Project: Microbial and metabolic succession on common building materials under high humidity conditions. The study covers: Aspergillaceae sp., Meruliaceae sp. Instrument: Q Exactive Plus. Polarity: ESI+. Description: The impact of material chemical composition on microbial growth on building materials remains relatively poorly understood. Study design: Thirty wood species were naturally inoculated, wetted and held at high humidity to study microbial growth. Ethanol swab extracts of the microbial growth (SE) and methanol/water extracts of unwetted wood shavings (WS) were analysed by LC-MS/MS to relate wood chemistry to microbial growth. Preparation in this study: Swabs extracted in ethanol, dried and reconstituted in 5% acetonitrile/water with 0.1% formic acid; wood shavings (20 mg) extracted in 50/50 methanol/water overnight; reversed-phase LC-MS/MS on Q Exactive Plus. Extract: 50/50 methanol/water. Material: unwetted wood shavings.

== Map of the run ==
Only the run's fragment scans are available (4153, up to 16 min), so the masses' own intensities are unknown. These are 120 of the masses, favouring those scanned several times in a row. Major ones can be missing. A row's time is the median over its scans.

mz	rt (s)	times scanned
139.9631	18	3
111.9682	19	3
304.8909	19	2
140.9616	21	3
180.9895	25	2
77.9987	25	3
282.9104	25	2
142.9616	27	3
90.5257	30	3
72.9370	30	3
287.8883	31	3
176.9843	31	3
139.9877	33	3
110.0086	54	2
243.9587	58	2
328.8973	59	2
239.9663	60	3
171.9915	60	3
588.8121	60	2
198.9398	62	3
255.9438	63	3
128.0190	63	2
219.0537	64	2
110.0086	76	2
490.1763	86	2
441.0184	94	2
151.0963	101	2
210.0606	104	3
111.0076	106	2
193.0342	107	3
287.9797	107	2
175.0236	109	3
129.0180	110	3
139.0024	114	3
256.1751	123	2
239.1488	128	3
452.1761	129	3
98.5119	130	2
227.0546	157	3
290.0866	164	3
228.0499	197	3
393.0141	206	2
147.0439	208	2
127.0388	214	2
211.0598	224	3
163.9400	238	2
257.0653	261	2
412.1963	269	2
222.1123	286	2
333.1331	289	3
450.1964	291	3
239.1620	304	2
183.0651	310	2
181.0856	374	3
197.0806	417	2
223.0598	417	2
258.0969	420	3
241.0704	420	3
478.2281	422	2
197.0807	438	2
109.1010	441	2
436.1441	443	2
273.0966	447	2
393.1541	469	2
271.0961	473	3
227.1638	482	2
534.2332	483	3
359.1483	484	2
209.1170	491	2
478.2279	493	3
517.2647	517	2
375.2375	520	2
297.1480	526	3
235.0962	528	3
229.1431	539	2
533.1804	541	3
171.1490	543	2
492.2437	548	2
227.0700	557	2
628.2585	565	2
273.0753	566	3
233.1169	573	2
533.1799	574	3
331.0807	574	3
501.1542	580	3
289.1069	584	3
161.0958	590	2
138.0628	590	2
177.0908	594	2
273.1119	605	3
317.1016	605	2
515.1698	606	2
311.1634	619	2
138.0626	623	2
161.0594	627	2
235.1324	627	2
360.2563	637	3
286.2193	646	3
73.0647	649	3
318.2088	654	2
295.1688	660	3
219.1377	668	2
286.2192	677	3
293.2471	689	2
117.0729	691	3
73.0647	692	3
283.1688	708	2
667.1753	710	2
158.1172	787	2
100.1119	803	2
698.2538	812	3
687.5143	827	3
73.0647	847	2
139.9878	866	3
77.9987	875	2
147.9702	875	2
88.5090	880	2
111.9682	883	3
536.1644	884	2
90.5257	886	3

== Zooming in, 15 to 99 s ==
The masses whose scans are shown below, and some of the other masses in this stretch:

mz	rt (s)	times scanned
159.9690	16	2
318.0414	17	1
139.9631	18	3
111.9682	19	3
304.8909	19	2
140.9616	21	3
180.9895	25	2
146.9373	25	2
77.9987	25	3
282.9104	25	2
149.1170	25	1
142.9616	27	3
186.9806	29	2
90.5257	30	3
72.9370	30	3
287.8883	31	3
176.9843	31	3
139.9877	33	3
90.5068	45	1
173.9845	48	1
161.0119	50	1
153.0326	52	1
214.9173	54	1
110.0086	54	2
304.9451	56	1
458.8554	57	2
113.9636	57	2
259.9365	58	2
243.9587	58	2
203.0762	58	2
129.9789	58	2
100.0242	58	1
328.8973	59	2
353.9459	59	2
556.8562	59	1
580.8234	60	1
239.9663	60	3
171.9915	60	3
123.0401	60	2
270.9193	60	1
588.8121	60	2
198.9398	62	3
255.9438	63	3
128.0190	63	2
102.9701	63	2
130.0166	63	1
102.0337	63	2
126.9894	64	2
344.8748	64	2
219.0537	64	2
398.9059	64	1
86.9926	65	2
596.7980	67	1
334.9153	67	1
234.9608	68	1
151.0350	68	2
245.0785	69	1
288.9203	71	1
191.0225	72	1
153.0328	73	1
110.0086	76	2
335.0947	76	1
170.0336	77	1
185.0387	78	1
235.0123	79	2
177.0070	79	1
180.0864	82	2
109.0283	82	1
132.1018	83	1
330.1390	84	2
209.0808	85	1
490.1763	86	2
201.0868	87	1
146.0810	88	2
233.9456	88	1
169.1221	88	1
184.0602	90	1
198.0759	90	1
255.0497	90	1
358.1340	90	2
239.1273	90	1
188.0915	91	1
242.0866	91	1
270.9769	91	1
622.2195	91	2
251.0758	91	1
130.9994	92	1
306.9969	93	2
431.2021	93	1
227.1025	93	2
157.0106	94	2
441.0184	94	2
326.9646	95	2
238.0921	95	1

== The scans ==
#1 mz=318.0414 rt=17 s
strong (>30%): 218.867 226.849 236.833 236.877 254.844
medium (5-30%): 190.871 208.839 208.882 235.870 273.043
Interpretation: Reads as inorganic or metal-containing ion. Confidence 0.80.

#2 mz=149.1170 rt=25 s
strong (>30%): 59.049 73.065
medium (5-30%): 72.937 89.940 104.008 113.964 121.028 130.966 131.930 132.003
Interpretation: Likely formula C7H16O3 ([M+H]+, ion C7H17O3+). Confidence 0.97. Likely class: Organooxygen compounds.
Fragment ions: 73.065 = C4H9O+ (loss of C3H8O2); 59.049 = C3H7O+ (loss of C4H10O2)

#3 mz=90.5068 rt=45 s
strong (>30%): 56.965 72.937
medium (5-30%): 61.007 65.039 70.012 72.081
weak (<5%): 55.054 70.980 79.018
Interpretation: Not annotated.

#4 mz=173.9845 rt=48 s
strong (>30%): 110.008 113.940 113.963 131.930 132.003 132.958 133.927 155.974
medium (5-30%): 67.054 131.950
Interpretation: Reads as inorganic or metal-containing ion. Confidence 0.80.

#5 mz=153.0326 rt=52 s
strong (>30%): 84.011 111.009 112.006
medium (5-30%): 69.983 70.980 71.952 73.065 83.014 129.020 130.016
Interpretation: Small ions: 73.065 C4H9O+.

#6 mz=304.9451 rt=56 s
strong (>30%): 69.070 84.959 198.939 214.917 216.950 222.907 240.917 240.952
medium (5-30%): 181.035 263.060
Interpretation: Reads as inorganic or metal-containing ion. Confidence 0.80.

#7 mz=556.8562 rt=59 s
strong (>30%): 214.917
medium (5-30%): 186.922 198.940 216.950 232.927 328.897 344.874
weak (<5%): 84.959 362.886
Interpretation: Reads as inorganic or metal-containing ion. Confidence 0.80.

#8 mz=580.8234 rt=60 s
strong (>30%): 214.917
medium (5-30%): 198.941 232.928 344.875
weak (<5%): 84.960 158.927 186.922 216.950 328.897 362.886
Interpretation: Reads as inorganic or metal-containing ion. Confidence 0.80.

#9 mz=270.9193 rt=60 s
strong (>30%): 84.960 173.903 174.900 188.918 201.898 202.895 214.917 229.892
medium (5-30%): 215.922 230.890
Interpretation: Reads as inorganic or metal-containing ion. Confidence 0.80.

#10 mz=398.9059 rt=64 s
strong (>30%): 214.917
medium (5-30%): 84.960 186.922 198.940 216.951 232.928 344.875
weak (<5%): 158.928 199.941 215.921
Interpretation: Reads as inorganic or metal-containing ion. Confidence 0.80.

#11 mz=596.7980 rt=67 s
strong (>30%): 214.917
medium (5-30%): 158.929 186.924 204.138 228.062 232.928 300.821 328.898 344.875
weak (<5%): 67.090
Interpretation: Reads as inorganic or metal-containing ion. Confidence 0.80.

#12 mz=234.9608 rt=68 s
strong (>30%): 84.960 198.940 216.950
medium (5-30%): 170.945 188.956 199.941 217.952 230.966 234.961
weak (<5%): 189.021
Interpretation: Reads as inorganic or metal-containing ion. Confidence 0.80.

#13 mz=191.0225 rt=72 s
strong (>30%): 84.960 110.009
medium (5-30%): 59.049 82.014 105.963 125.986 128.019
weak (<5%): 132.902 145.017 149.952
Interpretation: Reads as calcium adduct ion (CaC5H11O5+). Confidence 0.63.

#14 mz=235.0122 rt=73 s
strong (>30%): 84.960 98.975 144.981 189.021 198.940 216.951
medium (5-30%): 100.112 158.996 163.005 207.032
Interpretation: No confident match or formula.

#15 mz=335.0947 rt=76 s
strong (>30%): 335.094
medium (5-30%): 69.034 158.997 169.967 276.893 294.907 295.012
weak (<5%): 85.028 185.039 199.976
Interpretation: The ion is C11H20NaO10+. Another ion of the same compound would help confirm this.

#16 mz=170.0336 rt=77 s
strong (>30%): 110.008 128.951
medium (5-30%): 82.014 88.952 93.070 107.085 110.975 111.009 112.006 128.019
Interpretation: No confident match or formula.

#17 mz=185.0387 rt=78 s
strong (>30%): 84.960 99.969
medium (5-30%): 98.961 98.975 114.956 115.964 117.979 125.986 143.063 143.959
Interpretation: Not annotated.

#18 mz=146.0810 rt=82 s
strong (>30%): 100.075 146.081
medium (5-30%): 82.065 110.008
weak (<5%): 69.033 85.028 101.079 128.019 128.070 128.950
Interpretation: Likely formula C6H11NO3 ([M+H]+, ion C6H12NO3+). Confidence 0.96.
Chance of each structure for C6H11NO3 [M+H]+: CN1CC(O)CC1C(=O)O, p=0.27; O=C(O)C1CCC(O)CN1, p=0.09; other, p=0.64
Fragment ions: 146.081 = precursor; 128.070 = C6H10NO2+ (loss of H2O); 100.075 = C5H10NO+ (loss of CH2O2); 85.028 = C4H5O2+ (loss of C2H7NO); 82.065 = C5H8N+ (loss of CH2O2 + H2O)

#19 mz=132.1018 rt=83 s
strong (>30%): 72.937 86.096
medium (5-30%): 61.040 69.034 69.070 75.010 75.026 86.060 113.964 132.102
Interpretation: Likely formula C6H13NO2 ([M+H]+, ion C6H14NO2+). Confidence 0.96. Likely class: Carboxylic acids and derivatives.
Chance of each structure for C6H13NO2 [M+H]+: Leucine, CC(C)CC(N)C(=O)O, p=0.24; Isoleucine, CCC(C)C(N)C(=O)O, p=0.11; Norleucine, CCCCC(N)C(=O)O, p=0.03; other, p=0.62
Fragment ions: 132.102 = precursor; 86.096 = C5H12N+ (loss of CH2O2); 86.060 = C4H8NO+ (loss of C2H6O); 69.070 = C5H9+ (loss of CH5NO2); 69.034 = C4H5O+

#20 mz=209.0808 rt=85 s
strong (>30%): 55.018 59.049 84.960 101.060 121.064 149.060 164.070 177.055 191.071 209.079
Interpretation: The ion is C11H13O4+. Confidence 1.00.
Chance of each structure for C11H12O4 [M+H]+: Sinapaldehyde, COc1cc(C=CC=O)cc(OC)c1O, p=0.19; Methyl ferulate, COC(=O)C=Cc1ccc(O)c(OC)c1, p=0.06; other, p=0.75
Fragment ions: 209.079 = precursor; 191.071 = C11H11O3+ (loss of H2O); 177.055 = C10H9O3+ (loss of CH4O); 149.060 = C9H9O2+ (loss of C2H4O2); 121.064 = C8H9O+ (loss of C3H4O3); 101.060 = C5H9O2+; 59.049 = C3H7O+; 55.018 = C3H3O+

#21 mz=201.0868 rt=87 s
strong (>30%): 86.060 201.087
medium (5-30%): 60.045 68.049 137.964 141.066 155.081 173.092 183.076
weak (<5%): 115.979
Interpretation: Likely formula C8H12N2O4 ([M+H]+, ion C8H13N2O4+). Confidence 0.93.
Chance of each structure for C8H12N2O4 [M+H]+: O=C1C(CO)N=C(O)C2CC(O)CN12, p=0.47; O=C1NC(CO)C(=O)N2CCOCC12, p=0.05; O=C1NC(CO)C(=O)N2CCC(O)C12 (in silico), p=0.04; other, p=0.44
Fragment ions: 201.087 = precursor; 183.076 = C8H11N2O3+ (loss of H2O); 173.092 = C7H13N2O3+ (loss of CO); 155.081 = C7H11N2O2+ (loss of CH2O2); 141.066 = C6H9N2O2+ (loss of C2H4O2); 86.060 = C4H8NO+; 68.049 = C4H6N+; 60.045 = C2H6NO+

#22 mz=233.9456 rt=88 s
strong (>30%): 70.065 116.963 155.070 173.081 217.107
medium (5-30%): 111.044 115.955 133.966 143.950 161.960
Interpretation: No confident match or formula.

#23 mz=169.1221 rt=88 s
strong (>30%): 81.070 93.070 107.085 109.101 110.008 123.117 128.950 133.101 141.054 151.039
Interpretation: Likely formula C10H16O2 ([M+H]+, ion C10H17O2+). Confidence 0.90.
Fragment ions: 133.101 = C10H13+ (loss of 2 H2O); 123.117 = C9H15+ (loss of CH2O2); 109.101 = C8H13+ (loss of C2H4O2); 107.085 = C8H11+ (loss of C2H6O2); 93.070 = C7H9+ (loss of C3H8O2); 81.070 = C6H9+ (loss of C4H8O2)

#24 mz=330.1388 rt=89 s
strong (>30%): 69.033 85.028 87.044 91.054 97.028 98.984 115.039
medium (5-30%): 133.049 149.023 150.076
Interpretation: Ion formula probably C11H24NO10+. Confidence 0.77.
Chance of each structure for C11H20O10 [M+NH4]+: Vicianose, OC1COC(OCC2OC(O)C(O)C(O)C2O)C(O)C1O, p=0.12; beta-Gal-(1->3)-Ara, OCC1OC(OC2C(O)COC(O)C2O)C(O)C(O)C1O, p=0.06; 2-O-b-Galactopyranosyl-xylose, OCC1OC(OC2C(O)OCC(O)C2O)C(O)C(O)C1O, p=0.05; sambubiose, OCC1OC(O)C(OC2OCC(O)C(O)C2O)C(O)C1O, p=0.05; Galactose-beta-1,4-xylose, OCC1OC(OC2COC(O)C(O)C2O)C(O)C(O)C1O, p=0.04; other, p=0.68
Fragment ions: 150.076 = C5H12NO4+; 149.023 = C8H5O3+; 133.049 = C5H9O4+; 115.039 = C5H7O3+; 97.028 = C5H5O2+; 91.054 = C7H7+; 87.044 = C4H7O2+; 85.028 = C4H5O2+; 69.033 = C4H5O+

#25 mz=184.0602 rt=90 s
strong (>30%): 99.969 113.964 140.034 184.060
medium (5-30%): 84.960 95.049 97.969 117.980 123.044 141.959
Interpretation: Likely formula C8H9NO4 ([M+H]+, ion C8H10NO4+). Some main peaks are unassigned, so the spectrum may be mixed.

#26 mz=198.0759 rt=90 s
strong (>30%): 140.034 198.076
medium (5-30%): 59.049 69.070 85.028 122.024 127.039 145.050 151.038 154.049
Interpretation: Formula only (level 4): C9H11NO4, [M+H]+.
Fragment ions: 198.076 = precursor; 154.049 = C7H8NO3+ (loss of C2H4O); 151.038 = C8H7O3+ (loss of CH5NO); 145.050 = C6H9O4+ (loss of C3H3N); 140.034 = C6H6NO3+ (loss of C3H6O); 127.039 = C6H7O3+ (loss of C3H5NO); 122.024 = C6H4NO2+ (loss of C3H8O2); 85.028 = C4H5O2+; 69.070 = C5H9+; 59.049 = C3H7O+

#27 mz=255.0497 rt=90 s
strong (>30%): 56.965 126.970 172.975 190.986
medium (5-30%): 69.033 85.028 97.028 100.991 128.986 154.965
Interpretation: Ion formula probably C11H11O7+. Another ion of the same compound would help confirm this. Some main peaks are unassigned, so the spectrum may be mixed.

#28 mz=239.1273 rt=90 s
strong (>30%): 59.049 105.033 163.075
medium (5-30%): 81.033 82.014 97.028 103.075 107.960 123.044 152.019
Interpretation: Likely formula C13H18O4 ([M+H]+, ion C13H19O4+). Confidence 0.95.
Chance of each structure for C13H18O4 [M+H]+: 2-[2-(2-methoxyethoxy)ethoxy]-1-phenylethanone, COCCOCCOCC(=O)c1ccccc1, p=0.14; 1-(2-hydroxypropoxy)propan-2-yl benzoate, CC(O)COCC(C)OC(=O)c1ccccc1, p=0.09; other, p=0.77
Fragment ions: 163.075 = C10H11O2+ (loss of C3H8O2); 123.044 = C7H7O2+; 105.033 = C7H5O+; 103.075 = C5H11O2+; 97.028 = C5H5O2+; 81.033 = C5H5O+; 59.049 = C3H7O+

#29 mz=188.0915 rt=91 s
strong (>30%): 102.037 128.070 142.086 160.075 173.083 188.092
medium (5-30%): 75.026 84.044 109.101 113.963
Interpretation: The ion is C8H14NO4+.

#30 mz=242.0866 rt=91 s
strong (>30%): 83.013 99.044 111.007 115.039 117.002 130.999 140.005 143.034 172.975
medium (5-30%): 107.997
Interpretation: Ion formula probably C7H16NO8+. Confidence 0.60.
Fragment ions: 143.034 = C6H7O4+; 115.039 = C5H7O3+; 111.007 = C5H3O3+; 99.044 = C5H7O2+; 83.013 = C4H3O2+

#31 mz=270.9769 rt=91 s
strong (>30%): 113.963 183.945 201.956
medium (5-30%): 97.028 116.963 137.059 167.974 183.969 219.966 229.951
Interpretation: Reads as inorganic or metal-containing ion. Confidence 0.80.

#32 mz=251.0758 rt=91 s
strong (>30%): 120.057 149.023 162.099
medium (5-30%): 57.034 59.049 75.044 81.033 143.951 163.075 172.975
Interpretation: Likely formula C9H14O8 ([M+H]+, ion C9H15O8+). This scan alone may not settle the call. Confidence 0.70.
Chance of each structure for C9H14O8 [M+H]+: O=C1OC(C(O)CO)C(OCC(O)CO)=C1O, p=0.12; O=C1OC(C(O)CO)C(O)=C1OCC(O)CO, p=0.12; other, p=0.76
Fragment ions: 149.023 = C8H5O3+; 120.057 = C8H8O+•; 81.033 = C5H5O+; 75.044 = C3H7O2+; 59.049 = C3H7O+; 57.034 = C3H5O+

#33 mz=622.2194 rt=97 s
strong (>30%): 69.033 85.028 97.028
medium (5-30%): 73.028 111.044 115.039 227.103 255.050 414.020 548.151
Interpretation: Likely formula C22H36O19 ([M+NH4]+, ion C22H40NO19+). Confidence 0.96. Likely class: Organooxygen compounds.
Fragment ions: 255.050 = C11H11O7+; 115.039 = C5H7O3+; 111.044 = C6H7O2+; 97.028 = C5H5O2+; 85.028 = C4H5O2+; 73.028 = C3H5O2+; 69.033 = C4H5O+

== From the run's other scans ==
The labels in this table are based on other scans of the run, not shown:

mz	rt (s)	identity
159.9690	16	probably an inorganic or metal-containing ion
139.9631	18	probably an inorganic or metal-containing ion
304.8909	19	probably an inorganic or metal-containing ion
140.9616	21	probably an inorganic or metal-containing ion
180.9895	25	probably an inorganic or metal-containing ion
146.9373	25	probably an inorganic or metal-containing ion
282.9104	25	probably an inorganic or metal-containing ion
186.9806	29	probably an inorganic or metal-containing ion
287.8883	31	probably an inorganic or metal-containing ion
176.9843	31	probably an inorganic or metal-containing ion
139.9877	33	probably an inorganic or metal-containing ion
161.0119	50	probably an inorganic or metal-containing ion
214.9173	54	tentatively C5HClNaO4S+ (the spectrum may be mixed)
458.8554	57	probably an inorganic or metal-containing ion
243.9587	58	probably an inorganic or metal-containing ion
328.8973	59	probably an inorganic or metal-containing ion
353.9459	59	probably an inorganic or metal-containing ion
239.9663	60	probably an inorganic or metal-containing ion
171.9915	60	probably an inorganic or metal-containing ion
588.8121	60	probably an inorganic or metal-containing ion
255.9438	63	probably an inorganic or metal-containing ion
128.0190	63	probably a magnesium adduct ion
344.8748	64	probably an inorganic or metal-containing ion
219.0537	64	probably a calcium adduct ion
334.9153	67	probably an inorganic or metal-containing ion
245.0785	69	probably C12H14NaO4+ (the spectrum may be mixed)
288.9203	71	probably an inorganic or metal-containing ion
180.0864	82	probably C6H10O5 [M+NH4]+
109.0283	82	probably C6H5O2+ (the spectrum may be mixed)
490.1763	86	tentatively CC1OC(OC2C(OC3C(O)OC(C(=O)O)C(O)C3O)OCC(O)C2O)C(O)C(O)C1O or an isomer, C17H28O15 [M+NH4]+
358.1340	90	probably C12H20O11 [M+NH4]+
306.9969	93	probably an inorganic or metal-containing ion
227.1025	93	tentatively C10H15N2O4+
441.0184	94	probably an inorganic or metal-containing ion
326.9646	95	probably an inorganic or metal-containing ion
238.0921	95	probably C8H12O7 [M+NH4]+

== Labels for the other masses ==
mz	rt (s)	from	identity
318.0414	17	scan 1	probably an inorganic or metal-containing ion
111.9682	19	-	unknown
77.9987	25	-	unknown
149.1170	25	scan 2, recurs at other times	probably C7H16O3 [M+H]+ (perhaps background, or a peak's tail)
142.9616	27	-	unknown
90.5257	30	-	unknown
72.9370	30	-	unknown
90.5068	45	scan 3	unknown
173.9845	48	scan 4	probably an inorganic or metal-containing ion
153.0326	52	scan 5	unknown
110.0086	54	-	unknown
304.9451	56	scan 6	probably an inorganic or metal-containing ion
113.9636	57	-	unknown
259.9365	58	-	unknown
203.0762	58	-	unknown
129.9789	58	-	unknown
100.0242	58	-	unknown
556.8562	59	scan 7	probably an inorganic or metal-containing ion
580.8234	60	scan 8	probably an inorganic or metal-containing ion
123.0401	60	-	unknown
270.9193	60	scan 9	probably an inorganic or metal-containing ion
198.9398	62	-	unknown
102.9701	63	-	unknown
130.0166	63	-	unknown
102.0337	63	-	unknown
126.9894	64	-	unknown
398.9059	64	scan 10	probably an inorganic or metal-containing ion
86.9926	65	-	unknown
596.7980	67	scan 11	probably an inorganic or metal-containing ion
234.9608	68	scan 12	probably an inorganic or metal-containing ion
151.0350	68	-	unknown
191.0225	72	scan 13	probably a calcium adduct ion
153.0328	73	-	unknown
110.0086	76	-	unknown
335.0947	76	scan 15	probably C11H20NaO10+
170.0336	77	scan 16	unknown
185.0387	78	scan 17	unknown
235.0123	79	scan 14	unknown
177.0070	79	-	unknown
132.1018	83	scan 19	probably C6H13NO2 [M+H]+
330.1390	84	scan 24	tentatively C11H24NO10+
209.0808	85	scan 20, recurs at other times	C11H13O4+ (perhaps background, or a peak's tail)
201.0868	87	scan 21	probably C8H12N2O4 [M+H]+
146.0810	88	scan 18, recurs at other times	probably C6H11NO3 [M+H]+ (perhaps background, or a peak's tail)
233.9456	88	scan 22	unknown
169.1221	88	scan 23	probably C10H16O2 [M+H]+
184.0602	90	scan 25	probably C8H9NO4 [M+H]+ (the spectrum may be mixed)
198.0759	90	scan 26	probably C9H11NO4 [M+H]+
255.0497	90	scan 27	tentatively C11H11O7+ (the spectrum may be mixed)
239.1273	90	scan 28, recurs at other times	probably C13H18O4 [M+H]+ (perhaps background, or a peak's tail)
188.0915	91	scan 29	probably C8H14NO4+
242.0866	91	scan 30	tentatively C7H16NO8+
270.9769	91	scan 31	probably an inorganic or metal-containing ion
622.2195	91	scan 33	probably C22H36O19 [M+NH4]+
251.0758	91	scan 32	probably C9H14O8 [M+H]+
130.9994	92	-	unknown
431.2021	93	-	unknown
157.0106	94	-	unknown